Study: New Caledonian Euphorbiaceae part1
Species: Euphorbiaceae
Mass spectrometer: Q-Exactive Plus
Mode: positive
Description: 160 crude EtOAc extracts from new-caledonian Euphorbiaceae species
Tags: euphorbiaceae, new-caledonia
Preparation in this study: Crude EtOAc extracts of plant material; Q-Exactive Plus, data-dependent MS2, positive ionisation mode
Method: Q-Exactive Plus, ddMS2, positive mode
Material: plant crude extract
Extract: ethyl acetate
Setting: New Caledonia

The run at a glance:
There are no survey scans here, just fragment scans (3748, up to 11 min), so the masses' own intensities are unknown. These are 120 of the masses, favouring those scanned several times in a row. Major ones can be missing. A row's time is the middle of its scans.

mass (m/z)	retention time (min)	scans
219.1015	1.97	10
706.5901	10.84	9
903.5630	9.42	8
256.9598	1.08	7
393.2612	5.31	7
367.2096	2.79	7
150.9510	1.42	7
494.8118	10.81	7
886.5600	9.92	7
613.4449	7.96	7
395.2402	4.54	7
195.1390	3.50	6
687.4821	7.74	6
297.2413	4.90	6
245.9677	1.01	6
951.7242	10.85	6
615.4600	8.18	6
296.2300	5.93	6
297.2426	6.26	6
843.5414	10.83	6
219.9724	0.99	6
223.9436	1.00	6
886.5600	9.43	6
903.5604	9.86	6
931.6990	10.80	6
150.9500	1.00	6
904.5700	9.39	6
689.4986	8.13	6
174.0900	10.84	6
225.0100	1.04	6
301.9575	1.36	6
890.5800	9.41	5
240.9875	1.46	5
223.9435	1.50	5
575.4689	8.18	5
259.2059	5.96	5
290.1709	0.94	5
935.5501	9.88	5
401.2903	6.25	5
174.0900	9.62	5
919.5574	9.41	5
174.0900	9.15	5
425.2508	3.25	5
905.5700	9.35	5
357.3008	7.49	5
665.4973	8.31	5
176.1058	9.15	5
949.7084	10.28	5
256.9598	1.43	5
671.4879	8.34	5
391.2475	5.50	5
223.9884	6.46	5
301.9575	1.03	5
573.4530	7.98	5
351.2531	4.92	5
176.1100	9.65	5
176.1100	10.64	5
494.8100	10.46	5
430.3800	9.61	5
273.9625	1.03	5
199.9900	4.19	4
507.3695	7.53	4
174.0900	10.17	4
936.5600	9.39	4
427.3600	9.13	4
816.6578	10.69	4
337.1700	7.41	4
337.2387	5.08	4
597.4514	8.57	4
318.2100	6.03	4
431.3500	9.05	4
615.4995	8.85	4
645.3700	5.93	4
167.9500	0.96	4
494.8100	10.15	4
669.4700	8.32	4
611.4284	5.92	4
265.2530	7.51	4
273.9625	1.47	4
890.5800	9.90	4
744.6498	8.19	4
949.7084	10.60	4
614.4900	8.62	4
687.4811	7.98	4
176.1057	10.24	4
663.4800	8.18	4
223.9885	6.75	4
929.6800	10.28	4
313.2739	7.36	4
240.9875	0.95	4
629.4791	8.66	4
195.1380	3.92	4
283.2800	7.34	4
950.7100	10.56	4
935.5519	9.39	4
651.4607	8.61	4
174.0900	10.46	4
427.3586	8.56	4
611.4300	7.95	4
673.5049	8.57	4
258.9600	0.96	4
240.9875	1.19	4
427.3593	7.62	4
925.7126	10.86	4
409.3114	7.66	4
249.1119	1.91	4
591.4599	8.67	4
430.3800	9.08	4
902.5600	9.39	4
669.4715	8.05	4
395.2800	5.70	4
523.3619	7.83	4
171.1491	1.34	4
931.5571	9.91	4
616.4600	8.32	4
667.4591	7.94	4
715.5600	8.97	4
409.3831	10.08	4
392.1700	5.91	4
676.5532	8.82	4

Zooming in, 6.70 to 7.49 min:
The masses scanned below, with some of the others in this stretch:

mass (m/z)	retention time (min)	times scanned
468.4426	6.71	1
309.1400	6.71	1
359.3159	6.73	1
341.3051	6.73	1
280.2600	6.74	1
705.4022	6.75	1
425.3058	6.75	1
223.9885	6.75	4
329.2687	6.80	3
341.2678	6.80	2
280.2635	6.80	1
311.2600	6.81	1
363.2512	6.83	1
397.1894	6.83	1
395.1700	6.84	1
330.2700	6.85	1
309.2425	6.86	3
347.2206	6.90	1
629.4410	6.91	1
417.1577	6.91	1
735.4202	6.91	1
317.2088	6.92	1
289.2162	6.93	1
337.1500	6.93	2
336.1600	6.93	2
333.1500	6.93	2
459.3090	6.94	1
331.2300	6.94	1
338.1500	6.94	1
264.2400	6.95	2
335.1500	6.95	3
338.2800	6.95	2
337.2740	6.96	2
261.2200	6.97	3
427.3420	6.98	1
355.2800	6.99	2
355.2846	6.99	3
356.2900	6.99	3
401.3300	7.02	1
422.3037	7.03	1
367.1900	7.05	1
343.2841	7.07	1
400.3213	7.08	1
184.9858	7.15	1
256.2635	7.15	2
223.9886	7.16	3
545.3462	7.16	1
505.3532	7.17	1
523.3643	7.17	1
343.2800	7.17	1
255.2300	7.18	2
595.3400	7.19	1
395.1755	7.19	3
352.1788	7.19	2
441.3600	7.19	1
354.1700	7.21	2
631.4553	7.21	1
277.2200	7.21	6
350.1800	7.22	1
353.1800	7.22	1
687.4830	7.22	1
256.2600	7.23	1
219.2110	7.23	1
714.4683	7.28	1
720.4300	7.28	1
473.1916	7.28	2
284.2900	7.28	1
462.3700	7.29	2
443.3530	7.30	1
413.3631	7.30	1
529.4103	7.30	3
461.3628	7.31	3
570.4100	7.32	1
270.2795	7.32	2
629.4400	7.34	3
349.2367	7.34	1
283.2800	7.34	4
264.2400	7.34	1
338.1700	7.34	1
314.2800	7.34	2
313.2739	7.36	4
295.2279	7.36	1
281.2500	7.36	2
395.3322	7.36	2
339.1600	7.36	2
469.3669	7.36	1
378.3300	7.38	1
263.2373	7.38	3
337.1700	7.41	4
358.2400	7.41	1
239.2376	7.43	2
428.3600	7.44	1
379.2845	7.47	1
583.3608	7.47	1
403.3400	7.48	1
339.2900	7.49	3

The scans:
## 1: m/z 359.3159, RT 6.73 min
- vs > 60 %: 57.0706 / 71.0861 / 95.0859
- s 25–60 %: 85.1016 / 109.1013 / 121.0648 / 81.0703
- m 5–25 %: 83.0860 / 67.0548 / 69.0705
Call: Lipid MG 18:0 (C21H42O4, [M+H]+), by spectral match. Compound class: monoacylglycerol.
Assigned peaks:
m/z 57.0706 C4H9+
m/z 67.0548 C5H7+
m/z 69.0705 C5H9+
m/z 71.0861 C5H11+
m/z 81.0703 C6H9+
m/z 83.0860 C6H11+
m/z 85.1016 C6H13+
m/z 95.0859 C7H11+
m/z 109.1013 C8H13+

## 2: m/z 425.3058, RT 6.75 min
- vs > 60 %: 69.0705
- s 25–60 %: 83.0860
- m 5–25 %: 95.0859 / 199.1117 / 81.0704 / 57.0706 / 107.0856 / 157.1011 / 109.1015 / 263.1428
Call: Low-mass fragments fit 157.1011 C12H13+, 109.1015 C8H13+, 107.0856 C8H11+, 95.0859 C7H11+, 83.0860 C6H11+, 81.0704 C6H9+, 69.0705 C5H9+, 57.0706 C4H9+.

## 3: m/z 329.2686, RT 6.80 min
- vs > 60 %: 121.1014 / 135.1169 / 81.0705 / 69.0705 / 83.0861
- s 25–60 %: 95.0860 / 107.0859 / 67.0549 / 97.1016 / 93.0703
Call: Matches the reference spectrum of MG 16:1: C19H36O4, ion [M+H]+. Double-bond position and branching are not determined. Class: monoacylglycerol.
Assigned peaks:
m/z 67.0549 C5H7+
m/z 69.0705 C5H9+
m/z 81.0705 C6H9+
m/z 83.0861 C6H11+
m/z 93.0703 C7H9+
m/z 95.0860 C7H11+
m/z 97.1016 C7H13+
m/z 107.0859 C8H11+

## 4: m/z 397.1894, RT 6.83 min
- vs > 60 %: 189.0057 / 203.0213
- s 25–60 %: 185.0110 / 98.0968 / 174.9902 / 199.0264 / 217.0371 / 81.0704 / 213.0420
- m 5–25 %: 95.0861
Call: Low-mass fragments fit 98.0968 C6H12N+, 95.0861 C7H11+, 81.0704 C6H9+.

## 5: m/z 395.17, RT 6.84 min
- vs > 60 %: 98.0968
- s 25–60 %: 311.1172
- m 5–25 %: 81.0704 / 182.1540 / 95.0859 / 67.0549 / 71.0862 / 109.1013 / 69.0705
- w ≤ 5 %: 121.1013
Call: Low-mass fragments fit 109.1013 C8H13+, 98.0968 C6H12N+, 95.0859 C7H11+, 81.0704 C6H9+, 71.0862 C5H11+, 69.0705 C5H9+, 67.0549 C5H7+.

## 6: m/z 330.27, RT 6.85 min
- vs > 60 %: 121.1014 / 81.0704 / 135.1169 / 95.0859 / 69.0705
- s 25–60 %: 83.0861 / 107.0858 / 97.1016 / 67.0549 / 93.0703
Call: Low-mass fragments fit 107.0858 C8H11+, 97.1016 C7H13+, 95.0859 C7H11+, 93.0703 C7H9+, 83.0861 C6H11+, 81.0704 C6H9+, 69.0705 C5H9+, 67.0549 C5H7+.

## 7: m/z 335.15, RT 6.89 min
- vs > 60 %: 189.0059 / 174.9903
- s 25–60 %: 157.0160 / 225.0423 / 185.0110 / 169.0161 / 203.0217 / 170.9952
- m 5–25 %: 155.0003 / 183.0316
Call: Reads as nickel adduct ion (NiC16H27N3O+).

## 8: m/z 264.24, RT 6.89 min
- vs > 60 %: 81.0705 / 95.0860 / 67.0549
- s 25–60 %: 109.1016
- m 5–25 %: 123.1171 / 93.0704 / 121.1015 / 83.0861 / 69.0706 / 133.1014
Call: The ion is C18H31O+. Likely class: Fatty Acyls. The selected precursor is its M+1 isotope peak.

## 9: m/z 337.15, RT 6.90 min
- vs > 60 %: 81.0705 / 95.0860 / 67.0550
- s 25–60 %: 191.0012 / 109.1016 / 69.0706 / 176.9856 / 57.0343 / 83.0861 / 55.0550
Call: Low-mass fragments fit 109.1016 C8H13+, 95.0860 C7H11+, 83.0861 C6H11+, 81.0705 C6H9+, 69.0706 C5H9+, 67.0550 C5H7+, 57.0343 C3H5O+, 55.0550 C4H7+.

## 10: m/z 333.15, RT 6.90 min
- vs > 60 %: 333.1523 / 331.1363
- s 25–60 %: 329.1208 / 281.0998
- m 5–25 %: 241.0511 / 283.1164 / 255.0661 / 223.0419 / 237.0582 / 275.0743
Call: Reads as iron adduct ion (FeC16H27N3O+). This scan alone may not settle the call.

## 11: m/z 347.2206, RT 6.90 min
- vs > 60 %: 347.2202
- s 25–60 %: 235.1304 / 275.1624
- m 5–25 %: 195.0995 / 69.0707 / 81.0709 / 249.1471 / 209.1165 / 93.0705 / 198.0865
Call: Low-mass fragments fit 93.0705 C7H9+, 69.0707 C5H9+.

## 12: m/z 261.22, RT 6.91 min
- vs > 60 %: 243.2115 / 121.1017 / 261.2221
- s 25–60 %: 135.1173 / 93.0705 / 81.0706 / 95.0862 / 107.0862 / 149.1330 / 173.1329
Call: FA 18:3, C18H30O2, [M+H-H2O]+ (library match).
Assigned peaks:
m/z 81.0706 C6H9+
m/z 93.0705 C7H9+
m/z 95.0862 C7H11+
m/z 107.0862 C8H11+
m/z 149.1330 C11H17+
m/z 173.1329 C13H17+ loss of C5H12O
m/z 243.2115 C18H27+ loss of H2O
m/z 261.2221 C18H29O+ precursor

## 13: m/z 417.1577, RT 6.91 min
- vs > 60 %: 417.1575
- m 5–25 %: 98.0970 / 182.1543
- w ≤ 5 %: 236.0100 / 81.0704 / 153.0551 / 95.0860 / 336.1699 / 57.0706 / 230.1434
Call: Low-mass fragments fit 153.0551 C8H9O3+, 98.0970 C6H12N+, 81.0704 C6H9+.

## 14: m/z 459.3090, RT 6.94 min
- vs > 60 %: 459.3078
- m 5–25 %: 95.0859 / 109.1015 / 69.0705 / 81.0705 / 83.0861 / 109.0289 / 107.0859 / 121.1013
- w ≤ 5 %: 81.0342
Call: Low-mass fragments fit 109.1015 C8H13+, 109.0289 C6H5O2+, 107.0859 C8H11+, 95.0859 C7H11+, 83.0861 C6H11+, 81.0705 C6H9+, 81.0342 C5H5O+, 69.0705 C5H9+.

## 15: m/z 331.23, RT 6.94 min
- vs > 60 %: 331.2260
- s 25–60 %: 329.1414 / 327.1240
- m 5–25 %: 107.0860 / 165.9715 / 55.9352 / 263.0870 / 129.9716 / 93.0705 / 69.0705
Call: Low-mass fragments fit 107.0860 C8H11+, 93.0705 C7H9+, 69.0705 C5H9+.

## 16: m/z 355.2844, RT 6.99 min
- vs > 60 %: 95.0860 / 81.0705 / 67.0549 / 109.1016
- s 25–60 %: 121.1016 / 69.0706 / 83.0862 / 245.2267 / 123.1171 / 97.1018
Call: [M+H]+ of C21H38O4. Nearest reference: MG 18:2; the fit is partial. Double-bond position and branching are not determined.
Assigned peaks:
m/z 81.0705 C6H9+
m/z 83.0862 C6H11+
m/z 95.0860 C7H11+
m/z 97.1018 C7H13+
m/z 109.1016 C8H13+
m/z 123.1171 C9H15+
m/z 245.2267 C18H29+

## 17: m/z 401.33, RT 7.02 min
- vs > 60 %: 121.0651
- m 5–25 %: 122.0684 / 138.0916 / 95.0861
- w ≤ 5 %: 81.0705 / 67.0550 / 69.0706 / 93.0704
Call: Low-mass fragments fit 121.0651 C8H9O+, 95.0861 C7H11+.

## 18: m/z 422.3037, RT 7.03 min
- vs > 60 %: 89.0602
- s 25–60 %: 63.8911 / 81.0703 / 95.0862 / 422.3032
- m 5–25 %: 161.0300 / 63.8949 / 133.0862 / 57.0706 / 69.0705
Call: Low-mass fragments fit 95.0862 C7H11+, 89.0602 C4H9O2+, 81.0703 C6H9+, 69.0705 C5H9+, 57.0706 C4H9+. Often a marker: 89.0602 (polyethylene glycol unit); isomers are possible.

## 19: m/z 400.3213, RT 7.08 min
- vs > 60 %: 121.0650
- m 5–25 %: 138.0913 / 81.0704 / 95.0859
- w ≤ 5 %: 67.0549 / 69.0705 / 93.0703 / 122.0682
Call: *NCc1cccc(OC)c1 with * = one 18:2 acyl chain, C26H41NO2, [M+H]+ (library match). Could also be FA 18:2 amide of tyramine.
Assigned peaks:
m/z 67.0549 C5H7+
m/z 69.0705 C5H9+
m/z 81.0704 C6H9+
m/z 95.0859 C7H11+
m/z 121.0650 C8H9O+
m/z 138.0913 C8H12NO+

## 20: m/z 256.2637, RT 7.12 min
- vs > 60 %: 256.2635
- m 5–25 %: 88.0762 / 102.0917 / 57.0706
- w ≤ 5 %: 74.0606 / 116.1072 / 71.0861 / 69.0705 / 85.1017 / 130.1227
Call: [M+H]+, C16H33NO, C(CCCCCCCCCCCCC)CC(N)=O, Palmitamide [level 2] In shorthand, FA 16:0 amide. Chain isomers are possible. Compound class: Fatty Acyls.
Assigned peaks:
m/z 57.0706 C4H9+
m/z 69.0705 C5H9+
m/z 71.0861 C5H11+
m/z 74.0606 C3H8NO+
m/z 85.1017 C6H13+
m/z 88.0762 C4H10NO+
m/z 102.0917 C5H12NO+
m/z 116.1072 C6H14NO+
m/z 130.1227 C7H16NO+
m/z 256.2635 C16H34NO+ precursor

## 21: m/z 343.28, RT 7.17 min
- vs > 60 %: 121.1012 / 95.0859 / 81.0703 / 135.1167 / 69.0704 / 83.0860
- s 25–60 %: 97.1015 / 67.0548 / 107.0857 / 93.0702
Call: Low-mass fragments fit 107.0857 C8H11+, 97.1015 C7H13+, 95.0859 C7H11+, 93.0702 C7H9+, 83.0860 C6H11+, 81.0703 C6H9+, 69.0704 C5H9+, 67.0548 C5H7+.

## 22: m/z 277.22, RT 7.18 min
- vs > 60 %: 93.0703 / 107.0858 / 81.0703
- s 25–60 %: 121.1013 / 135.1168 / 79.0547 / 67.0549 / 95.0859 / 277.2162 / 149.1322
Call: Low-mass fragments fit 67.0549 C5H7+.

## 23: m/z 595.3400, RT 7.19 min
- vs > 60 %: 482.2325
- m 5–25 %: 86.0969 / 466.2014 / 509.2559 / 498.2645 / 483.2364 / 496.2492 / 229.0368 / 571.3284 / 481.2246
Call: Low-mass fragments fit 86.0969 C5H12N+. Often a marker: 86.0969 (leucine or isoleucine immonium); isomers are possible.

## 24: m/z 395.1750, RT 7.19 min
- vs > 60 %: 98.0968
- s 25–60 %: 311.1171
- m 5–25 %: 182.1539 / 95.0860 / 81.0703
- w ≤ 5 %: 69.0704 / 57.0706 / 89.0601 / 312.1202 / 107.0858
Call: Low-mass fragments fit 98.0968 C6H12N+, 95.0860 C7H11+, 81.0703 C6H9+.

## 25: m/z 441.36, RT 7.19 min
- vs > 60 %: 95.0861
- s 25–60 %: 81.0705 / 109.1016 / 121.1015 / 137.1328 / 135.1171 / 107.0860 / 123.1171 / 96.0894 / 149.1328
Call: Low-mass fragments fit 149.1328 C11H17+, 137.1328 C10H17+, 123.1171 C9H15+, 109.1016 C8H13+, 107.0860 C8H11+, 95.0861 C7H11+, 81.0705 C6H9+.

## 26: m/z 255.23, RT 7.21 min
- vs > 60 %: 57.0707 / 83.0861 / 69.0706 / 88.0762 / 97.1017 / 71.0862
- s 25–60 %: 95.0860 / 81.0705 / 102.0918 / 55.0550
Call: Low-mass fragments fit 55.0550 C4H7+.

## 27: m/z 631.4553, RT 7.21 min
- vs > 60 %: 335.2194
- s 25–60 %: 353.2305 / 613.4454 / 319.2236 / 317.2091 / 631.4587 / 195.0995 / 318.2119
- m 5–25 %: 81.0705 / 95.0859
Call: Low-mass fragments fit 95.0859 C7H11+, 81.0705 C6H9+.

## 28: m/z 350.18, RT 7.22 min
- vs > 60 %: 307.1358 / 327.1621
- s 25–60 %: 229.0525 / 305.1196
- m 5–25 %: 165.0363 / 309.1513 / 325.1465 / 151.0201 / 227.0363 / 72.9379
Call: Unknown.

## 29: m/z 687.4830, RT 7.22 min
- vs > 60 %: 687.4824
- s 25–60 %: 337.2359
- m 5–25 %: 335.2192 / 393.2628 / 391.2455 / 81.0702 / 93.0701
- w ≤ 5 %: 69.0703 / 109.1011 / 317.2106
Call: Low-mass fragments fit 109.1011 C8H13+, 93.0701 C7H9+, 81.0702 C6H9+, 69.0703 C5H9+.

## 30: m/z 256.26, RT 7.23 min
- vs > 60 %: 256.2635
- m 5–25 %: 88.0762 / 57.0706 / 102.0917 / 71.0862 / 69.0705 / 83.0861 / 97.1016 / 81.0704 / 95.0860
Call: No confident match or formula.

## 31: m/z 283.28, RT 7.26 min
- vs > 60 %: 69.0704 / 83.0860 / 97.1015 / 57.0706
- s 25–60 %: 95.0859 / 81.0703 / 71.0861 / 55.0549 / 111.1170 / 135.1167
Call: Low-mass fragments fit 83.0860 C6H11+, 81.0703 C6H9+, 71.0861 C5H11+, 69.0704 C5H9+, 57.0706 C4H9+, 55.0549 C4H7+.

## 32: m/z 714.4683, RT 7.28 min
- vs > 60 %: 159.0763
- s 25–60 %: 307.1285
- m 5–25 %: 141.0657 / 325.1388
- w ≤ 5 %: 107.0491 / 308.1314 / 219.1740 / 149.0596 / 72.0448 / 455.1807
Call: Low-mass fragments fit 159.0763 C6H11N2O3+, 141.0657 C6H9N2O2+.

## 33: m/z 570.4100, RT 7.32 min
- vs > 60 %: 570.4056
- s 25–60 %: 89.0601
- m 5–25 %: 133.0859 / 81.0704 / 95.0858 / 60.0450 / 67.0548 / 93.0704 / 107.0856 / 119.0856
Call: Low-mass fragments fit 119.0856 C9H11+, 107.0856 C8H11+, 95.0858 C7H11+, 93.0704 C7H9+, 89.0601 C4H9O2+, 81.0704 C6H9+, 67.0548 C5H7+, 60.0450 C2H6NO+. Often a marker: 89.0601 (polyethylene glycol unit); isomers are possible.

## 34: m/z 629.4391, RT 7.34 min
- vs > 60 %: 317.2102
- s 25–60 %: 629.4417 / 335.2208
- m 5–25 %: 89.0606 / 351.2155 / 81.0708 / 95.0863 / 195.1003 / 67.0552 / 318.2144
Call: Low-mass fragments fit 95.0863 C7H11+, 89.0606 C4H9O2+, 81.0708 C6H9+, 67.0552 C5H7+.

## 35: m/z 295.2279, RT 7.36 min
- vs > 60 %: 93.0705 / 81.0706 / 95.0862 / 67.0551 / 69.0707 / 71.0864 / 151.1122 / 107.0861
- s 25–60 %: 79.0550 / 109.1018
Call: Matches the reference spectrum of FA 18:3;O: C18H30O3, ion [M+H]+. Class: fatty acid.
Assigned peaks:
m/z 67.0551 C5H7+
m/z 69.0707 C5H9+
m/z 71.0864 C5H11+
m/z 79.0550 C6H7+
m/z 81.0706 C6H9+
m/z 93.0705 C7H9+
m/z 95.0862 C7H11+
m/z 107.0861 C8H11+
m/z 109.1018 C8H13+
m/z 151.1122 C10H15O+

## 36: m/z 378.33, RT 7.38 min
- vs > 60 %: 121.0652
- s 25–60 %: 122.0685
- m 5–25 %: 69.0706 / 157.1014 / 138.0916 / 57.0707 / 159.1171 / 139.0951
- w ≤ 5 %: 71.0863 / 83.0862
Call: Low-mass fragments fit 159.1171 C12H15+, 157.1014 C12H13+, 138.0916 C8H12NO+, 121.0652 C8H9O+, 69.0706 C5H9+, 57.0707 C4H9+.

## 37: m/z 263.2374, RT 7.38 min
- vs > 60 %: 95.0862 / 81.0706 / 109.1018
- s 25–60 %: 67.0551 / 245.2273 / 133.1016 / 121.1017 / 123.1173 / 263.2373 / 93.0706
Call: [M+H]+, C18H30O, CC(C)(C)c1cc(C(C)(C)C)c(O)c(C(C)(C)C)c1, 2,4,6-Tri-tert-butylphenol [level 2].
Assigned peaks:
m/z 67.0551 C5H7+
m/z 81.0706 C6H9+
m/z 93.0706 C7H9+
m/z 95.0862 C7H11+
m/z 109.1018 C8H13+
m/z 123.1173 C9H15+
m/z 245.2273 C18H29+ loss of H2O
m/z 263.2373 C18H31O+ precursor

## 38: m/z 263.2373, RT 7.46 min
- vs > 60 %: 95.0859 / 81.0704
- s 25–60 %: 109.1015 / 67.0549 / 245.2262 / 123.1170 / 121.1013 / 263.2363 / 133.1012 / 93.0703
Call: Lipid FA 18:2 (C18H32O2, [M+H-H2O]+), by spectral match. Class: fatty acid.
Assigned peaks:
m/z 67.0549 C5H7+
m/z 81.0704 C6H9+
m/z 93.0703 C7H9+
m/z 95.0859 C7H11+
m/z 109.1015 C8H13+
m/z 123.1170 C9H15+
m/z 263.2363 C18H31O+ precursor

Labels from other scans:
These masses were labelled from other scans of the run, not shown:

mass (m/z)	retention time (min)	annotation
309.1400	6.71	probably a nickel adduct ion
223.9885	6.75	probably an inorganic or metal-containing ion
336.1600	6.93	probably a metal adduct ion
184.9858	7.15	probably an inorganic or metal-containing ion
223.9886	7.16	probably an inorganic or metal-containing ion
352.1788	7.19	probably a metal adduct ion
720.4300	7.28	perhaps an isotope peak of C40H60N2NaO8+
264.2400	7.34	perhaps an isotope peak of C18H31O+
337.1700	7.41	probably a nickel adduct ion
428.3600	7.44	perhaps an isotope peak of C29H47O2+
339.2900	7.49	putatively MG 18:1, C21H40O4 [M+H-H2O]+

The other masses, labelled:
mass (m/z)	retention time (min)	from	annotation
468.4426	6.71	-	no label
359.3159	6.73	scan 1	putatively MG 18:0, C21H42O4 [M+H]+
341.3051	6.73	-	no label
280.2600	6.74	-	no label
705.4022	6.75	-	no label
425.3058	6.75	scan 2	no label
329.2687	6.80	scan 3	putatively MG 16:1, C19H36O4 [M+H]+
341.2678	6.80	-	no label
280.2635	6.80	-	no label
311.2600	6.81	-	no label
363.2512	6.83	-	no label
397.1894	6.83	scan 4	no label
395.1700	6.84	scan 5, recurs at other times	no label (perhaps background, or a peak's tail)
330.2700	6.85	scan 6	no label
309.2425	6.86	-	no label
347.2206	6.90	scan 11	no label
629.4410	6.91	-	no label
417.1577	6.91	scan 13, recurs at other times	no label (perhaps background, or a peak's tail)
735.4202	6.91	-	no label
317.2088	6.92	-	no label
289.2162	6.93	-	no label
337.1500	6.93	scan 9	no label
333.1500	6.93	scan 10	probably an iron adduct ion
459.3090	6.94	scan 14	no label
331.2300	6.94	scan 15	no label
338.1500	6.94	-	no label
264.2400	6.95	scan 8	perhaps an isotope peak of C18H31O+
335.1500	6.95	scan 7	probably a nickel adduct ion
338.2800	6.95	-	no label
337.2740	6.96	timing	probably [M+H-H2O]+ of the molecule that gives 355.2846 (tentatively MG 18:2 or an isomer)
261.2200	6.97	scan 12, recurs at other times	putatively FA 18:3, C18H30O2 [M+H-H2O]+ (perhaps background, or a peak's tail)
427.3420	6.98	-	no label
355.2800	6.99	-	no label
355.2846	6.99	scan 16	tentatively MG 18:2 or an isomer, C21H38O4 [M+H]+
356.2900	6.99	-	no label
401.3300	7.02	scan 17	no label
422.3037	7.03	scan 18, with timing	probably [M+Na]+ of the molecule that gives 400.3213 (C26H41NO2)
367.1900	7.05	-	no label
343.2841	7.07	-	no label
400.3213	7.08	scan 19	probably C26H41NO2 [M+H]+
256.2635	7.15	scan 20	putatively Palmitamide or an isomer, C16H33NO [M+H]+, usually a lab contaminant
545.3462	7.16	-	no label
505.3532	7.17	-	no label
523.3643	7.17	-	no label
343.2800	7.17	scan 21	no label
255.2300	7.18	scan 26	no label
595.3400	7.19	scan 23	no label
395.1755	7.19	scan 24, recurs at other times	no label (perhaps background, or a peak's tail)
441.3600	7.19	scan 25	no label
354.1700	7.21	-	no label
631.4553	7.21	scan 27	no label
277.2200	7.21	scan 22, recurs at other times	no label (perhaps background, or a peak's tail)
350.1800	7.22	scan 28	no label
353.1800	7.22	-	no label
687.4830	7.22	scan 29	no label
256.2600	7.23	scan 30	no label
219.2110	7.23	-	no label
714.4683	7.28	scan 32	no label
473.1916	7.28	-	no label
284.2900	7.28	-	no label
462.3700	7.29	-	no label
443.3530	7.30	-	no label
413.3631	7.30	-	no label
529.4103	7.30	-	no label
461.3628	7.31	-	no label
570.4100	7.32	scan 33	no label
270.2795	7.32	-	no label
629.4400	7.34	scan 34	no label
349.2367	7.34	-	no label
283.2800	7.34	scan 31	no label
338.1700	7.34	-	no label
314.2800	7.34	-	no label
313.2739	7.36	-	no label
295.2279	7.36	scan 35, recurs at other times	putatively FA 18:3;O, C18H30O3 [M+H]+ (perhaps background, or a peak's tail)
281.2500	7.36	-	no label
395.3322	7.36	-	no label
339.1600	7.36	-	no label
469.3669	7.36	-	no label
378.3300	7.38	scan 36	no label
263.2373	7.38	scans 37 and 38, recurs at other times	putatively 2,4,6-Tri-tert-butylphenol, C18H30O [M+H]+, usually a lab contaminant (perhaps background, or a peak's tail)
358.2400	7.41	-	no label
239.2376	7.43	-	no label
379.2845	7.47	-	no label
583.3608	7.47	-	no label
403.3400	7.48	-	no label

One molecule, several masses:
- At 6.99 min, 2 masses probably come from one molecule, tentatively MG 18:2 or an isomer (C21H38O4): 355.2846 [M+H]+ and 337.2740 [M+H-H2O]+.
- At 7.08 min, 2 masses probably come from one molecule, C26H41NO2: 400.3213 [M+H]+ and 422.3037 [M+Na]+.